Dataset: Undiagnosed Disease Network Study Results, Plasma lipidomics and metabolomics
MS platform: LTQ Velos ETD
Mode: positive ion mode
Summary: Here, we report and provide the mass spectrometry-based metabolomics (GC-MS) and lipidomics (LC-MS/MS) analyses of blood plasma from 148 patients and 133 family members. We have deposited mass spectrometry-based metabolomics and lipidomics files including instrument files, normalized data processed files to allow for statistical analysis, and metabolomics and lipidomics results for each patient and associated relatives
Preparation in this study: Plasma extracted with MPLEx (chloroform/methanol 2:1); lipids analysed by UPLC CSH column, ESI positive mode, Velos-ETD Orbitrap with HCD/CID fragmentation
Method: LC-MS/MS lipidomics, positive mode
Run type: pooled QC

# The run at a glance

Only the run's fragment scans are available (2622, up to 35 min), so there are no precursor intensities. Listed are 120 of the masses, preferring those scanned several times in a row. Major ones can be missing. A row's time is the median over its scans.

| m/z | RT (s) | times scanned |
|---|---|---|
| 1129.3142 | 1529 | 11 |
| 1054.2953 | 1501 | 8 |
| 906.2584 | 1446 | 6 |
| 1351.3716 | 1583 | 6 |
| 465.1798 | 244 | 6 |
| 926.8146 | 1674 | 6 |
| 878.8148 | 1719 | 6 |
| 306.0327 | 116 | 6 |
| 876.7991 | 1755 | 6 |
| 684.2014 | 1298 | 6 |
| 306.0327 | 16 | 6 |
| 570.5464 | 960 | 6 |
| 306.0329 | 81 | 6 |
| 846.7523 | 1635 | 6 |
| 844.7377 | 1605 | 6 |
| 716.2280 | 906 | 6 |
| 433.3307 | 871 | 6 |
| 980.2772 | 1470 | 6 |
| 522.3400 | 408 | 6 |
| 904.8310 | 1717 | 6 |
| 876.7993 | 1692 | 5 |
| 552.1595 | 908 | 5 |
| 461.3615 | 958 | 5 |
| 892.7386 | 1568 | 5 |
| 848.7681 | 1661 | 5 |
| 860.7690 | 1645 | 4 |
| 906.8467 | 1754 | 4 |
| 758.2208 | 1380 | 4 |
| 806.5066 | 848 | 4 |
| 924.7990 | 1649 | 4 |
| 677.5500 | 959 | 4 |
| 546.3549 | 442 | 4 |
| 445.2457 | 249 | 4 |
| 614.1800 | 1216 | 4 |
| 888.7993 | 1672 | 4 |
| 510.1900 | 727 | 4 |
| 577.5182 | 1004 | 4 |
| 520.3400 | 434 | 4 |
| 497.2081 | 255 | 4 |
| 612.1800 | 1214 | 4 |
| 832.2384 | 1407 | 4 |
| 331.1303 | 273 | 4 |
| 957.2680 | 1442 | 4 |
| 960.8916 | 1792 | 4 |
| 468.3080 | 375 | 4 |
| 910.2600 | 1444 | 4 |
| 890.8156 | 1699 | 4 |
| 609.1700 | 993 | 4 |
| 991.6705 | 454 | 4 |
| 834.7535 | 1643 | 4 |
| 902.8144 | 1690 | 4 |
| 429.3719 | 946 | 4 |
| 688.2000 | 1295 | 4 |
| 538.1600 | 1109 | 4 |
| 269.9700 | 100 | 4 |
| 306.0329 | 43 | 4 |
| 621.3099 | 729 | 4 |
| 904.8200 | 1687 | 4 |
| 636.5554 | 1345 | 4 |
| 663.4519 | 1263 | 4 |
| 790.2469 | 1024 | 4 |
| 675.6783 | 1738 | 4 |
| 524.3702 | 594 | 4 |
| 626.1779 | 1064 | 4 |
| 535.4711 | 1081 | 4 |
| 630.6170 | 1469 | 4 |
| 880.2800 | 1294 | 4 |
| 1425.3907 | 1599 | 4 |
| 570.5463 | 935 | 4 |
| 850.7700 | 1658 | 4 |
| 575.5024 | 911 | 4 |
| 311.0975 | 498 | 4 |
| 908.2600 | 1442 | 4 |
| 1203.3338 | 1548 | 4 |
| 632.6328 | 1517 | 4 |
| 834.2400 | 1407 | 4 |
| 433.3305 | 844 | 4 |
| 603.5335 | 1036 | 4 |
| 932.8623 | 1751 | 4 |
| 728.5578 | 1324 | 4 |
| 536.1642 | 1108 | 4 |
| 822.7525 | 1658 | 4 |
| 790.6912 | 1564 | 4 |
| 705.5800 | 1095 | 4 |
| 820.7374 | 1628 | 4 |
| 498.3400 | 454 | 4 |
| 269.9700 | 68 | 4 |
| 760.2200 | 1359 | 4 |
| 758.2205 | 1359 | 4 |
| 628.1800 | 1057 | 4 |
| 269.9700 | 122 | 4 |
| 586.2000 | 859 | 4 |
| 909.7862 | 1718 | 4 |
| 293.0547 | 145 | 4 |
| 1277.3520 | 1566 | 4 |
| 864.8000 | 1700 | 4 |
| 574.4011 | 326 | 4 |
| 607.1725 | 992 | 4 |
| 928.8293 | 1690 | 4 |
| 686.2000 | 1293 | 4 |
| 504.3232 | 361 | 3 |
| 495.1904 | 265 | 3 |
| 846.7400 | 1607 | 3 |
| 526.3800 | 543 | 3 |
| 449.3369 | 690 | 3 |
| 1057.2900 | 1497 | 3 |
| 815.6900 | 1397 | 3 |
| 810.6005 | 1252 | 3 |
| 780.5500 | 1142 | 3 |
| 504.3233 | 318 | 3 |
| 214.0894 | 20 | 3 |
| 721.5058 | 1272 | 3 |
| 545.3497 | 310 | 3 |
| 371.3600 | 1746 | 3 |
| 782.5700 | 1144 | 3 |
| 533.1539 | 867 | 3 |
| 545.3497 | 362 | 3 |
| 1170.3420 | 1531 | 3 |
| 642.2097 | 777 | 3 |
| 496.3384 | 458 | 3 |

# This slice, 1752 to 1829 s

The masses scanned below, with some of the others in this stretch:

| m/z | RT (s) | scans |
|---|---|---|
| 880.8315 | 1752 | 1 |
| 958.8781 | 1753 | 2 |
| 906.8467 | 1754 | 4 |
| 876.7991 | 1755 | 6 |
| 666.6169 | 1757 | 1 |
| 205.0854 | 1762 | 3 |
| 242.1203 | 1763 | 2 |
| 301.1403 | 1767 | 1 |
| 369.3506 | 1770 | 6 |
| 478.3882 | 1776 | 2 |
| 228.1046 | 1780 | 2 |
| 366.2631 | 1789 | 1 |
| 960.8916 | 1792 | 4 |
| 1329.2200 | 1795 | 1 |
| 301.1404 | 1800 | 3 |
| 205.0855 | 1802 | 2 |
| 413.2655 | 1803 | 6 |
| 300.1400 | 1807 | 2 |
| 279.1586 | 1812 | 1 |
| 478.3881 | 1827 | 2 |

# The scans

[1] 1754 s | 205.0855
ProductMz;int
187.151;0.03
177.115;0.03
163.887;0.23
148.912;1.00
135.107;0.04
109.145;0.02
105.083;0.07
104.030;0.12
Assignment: Ion formula probably C12H13O3+. This scan alone may not settle the call. Much of the strong signal is not assigned to this ion.

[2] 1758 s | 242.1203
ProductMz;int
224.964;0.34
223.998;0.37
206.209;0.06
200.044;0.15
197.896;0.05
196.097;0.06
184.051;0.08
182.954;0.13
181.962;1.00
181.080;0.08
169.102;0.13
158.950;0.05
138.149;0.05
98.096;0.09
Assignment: By mass alone: 98.096 C6H12N+. Formula: undetermined. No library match.

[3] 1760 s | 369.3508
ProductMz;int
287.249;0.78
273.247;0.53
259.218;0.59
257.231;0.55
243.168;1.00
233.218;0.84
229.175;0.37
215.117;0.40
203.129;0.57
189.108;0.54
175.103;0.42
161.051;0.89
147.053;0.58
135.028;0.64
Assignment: Ion formula probably C27H45+. This scan alone may not settle the call. Much of the strong signal is not assigned to this ion.

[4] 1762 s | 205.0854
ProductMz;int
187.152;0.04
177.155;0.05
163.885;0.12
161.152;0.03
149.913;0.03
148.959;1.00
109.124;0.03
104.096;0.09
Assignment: Ion formula probably C12H13O3+. This scan alone may not settle the call. Much of the strong signal is not assigned to this ion.

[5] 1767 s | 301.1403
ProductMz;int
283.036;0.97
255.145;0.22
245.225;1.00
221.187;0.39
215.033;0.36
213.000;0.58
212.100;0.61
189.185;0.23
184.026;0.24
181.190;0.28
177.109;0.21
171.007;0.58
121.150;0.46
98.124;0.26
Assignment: Ion formula probably C16H22NaO4+. This scan alone may not settle the call.

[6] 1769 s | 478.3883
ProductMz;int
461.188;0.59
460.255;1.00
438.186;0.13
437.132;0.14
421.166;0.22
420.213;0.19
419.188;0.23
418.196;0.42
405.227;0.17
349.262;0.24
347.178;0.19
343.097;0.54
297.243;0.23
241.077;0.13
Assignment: Ion formula probably C29H52NO4+. Much of the strong signal is not assigned to this ion.

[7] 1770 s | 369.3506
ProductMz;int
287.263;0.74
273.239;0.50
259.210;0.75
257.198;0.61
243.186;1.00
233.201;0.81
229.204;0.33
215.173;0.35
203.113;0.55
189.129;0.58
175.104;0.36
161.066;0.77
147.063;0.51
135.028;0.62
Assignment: Ion formula probably C27H45+. This scan alone may not settle the call. Much of the strong signal is not assigned to this ion.

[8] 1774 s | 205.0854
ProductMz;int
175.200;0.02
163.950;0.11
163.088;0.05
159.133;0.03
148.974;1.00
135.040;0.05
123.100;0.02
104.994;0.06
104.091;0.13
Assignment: Ion formula probably C12H13O3+. This scan alone may not settle the call. Much of the strong signal is not assigned to this ion.

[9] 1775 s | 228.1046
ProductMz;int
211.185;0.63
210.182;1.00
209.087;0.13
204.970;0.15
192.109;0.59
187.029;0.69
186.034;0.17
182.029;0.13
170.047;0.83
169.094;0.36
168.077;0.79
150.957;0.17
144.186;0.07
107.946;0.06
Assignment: Formula: undetermined. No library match.

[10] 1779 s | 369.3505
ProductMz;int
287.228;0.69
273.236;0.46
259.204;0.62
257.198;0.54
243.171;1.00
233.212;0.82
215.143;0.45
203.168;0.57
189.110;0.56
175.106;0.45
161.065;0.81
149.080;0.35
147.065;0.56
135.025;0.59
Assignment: Ion formula probably C27H45+. This scan alone may not settle the call. Much of the strong signal is not assigned to this ion.

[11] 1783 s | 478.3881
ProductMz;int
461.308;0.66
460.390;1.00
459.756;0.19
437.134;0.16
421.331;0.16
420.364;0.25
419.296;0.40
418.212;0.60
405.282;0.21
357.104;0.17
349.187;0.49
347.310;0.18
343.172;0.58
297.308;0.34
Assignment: Ion formula probably C29H52NO4+. Much of the strong signal is not assigned to this ion.

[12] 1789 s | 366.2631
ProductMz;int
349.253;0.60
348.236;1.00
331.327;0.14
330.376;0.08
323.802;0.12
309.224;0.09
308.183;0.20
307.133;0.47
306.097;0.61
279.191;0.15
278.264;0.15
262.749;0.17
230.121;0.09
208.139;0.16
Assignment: Ion formula probably C21H36NO4+. This scan alone may not settle the call. Much of the strong signal is not assigned to this ion.

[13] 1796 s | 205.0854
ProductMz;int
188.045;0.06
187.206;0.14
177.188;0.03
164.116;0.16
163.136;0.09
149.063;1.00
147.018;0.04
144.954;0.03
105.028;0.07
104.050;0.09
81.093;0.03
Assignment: Ion formula probably C12H13O3+. This scan alone may not settle the call. Much of the strong signal is not assigned to this ion.

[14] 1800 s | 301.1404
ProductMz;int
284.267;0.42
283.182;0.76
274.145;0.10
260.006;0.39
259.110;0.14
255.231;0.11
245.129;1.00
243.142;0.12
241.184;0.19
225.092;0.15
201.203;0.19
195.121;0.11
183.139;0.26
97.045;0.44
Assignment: Ion formula probably C16H22NaO4+. This scan alone may not settle the call.

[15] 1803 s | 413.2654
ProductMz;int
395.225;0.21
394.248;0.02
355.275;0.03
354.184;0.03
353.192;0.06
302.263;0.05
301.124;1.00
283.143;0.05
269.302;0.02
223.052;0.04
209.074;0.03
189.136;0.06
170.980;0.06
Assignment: The ion is C24H38NaO4+. This ion alone may not settle the call. Much of the strong signal is not assigned to this ion.

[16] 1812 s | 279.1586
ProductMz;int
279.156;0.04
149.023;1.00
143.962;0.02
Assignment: Ion C16H23O4+, likely [M+H]+ of C16H22O4; structure open. Class: Benzene and substituted derivatives.
Peak formulas, by exact mass:
  m/z 279.156 precursor
  m/z 149.023 C8H5O3+
Structure candidates for C16H22O4 [M+H]+, most likely first:
  Dibutyl phthalate, CCCCOC(=O)c1ccccc1C(=O)OCCCC (0.27)
  Octyl hydrogen phthalate, CCCCCCCCOC(=O)c1ccccc1C(=O)O (0.07)
  Diisobutyl phthalate, CC(C)COC(=O)c1ccccc1C(=O)OCC(C)C (0.07)
  not listed (0.59)

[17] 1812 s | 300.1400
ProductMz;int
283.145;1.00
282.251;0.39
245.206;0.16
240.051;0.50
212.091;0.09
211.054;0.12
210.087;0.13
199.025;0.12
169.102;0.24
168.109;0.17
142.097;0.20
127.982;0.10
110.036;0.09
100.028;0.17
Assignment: Formula: undetermined. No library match.

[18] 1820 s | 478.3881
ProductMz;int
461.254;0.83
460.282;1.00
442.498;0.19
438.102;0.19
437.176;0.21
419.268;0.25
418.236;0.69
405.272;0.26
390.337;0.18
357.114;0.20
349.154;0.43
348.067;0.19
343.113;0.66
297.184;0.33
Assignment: Ion formula probably C29H52NO4+. Much of the strong signal is not assigned to this ion.

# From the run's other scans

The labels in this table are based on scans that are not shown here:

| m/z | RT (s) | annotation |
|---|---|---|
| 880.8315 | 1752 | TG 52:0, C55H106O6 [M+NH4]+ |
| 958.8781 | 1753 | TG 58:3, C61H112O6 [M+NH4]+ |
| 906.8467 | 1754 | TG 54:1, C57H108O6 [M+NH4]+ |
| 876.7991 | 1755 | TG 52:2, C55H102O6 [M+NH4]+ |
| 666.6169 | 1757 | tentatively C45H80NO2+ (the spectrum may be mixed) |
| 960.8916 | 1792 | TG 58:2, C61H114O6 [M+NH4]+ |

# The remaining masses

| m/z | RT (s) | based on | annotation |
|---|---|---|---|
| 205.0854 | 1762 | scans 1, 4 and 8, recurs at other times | tentatively C12H13O3+ (the spectrum may be mixed) (perhaps background, or a peak's tail) |
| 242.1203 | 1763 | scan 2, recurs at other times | no label (perhaps background, or a peak's tail) |
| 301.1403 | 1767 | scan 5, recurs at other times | tentatively C16H22NaO4+ (perhaps background, or a peak's tail) |
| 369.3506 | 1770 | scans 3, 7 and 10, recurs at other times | tentatively C27H45+ (the spectrum may be mixed) (perhaps background, or a peak's tail) |
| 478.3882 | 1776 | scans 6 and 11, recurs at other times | tentatively C29H52NO4+ (the spectrum may be mixed) (perhaps background, or a peak's tail) |
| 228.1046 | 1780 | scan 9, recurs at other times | no label (perhaps background, or a peak's tail) |
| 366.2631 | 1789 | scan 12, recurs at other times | tentatively C21H36NO4+ (the spectrum may be mixed) (perhaps background, or a peak's tail) |
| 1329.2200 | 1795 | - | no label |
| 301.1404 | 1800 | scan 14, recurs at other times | tentatively C16H22NaO4+ (perhaps background, or a peak's tail) |
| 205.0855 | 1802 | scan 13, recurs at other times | tentatively C12H13O3+ (the spectrum may be mixed) (perhaps background, or a peak's tail) |
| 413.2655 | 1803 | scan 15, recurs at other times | probably C24H38NaO4+ (the spectrum may be mixed) (perhaps background, or a peak's tail) |
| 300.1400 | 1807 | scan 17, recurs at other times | no label (perhaps background, or a peak's tail) |
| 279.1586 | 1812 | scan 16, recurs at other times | probably C16H22O4 [M+H]+ (perhaps background, or a peak's tail) |
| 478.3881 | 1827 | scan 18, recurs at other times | tentatively C29H52NO4+ (the spectrum may be mixed) (perhaps background, or a peak's tail) |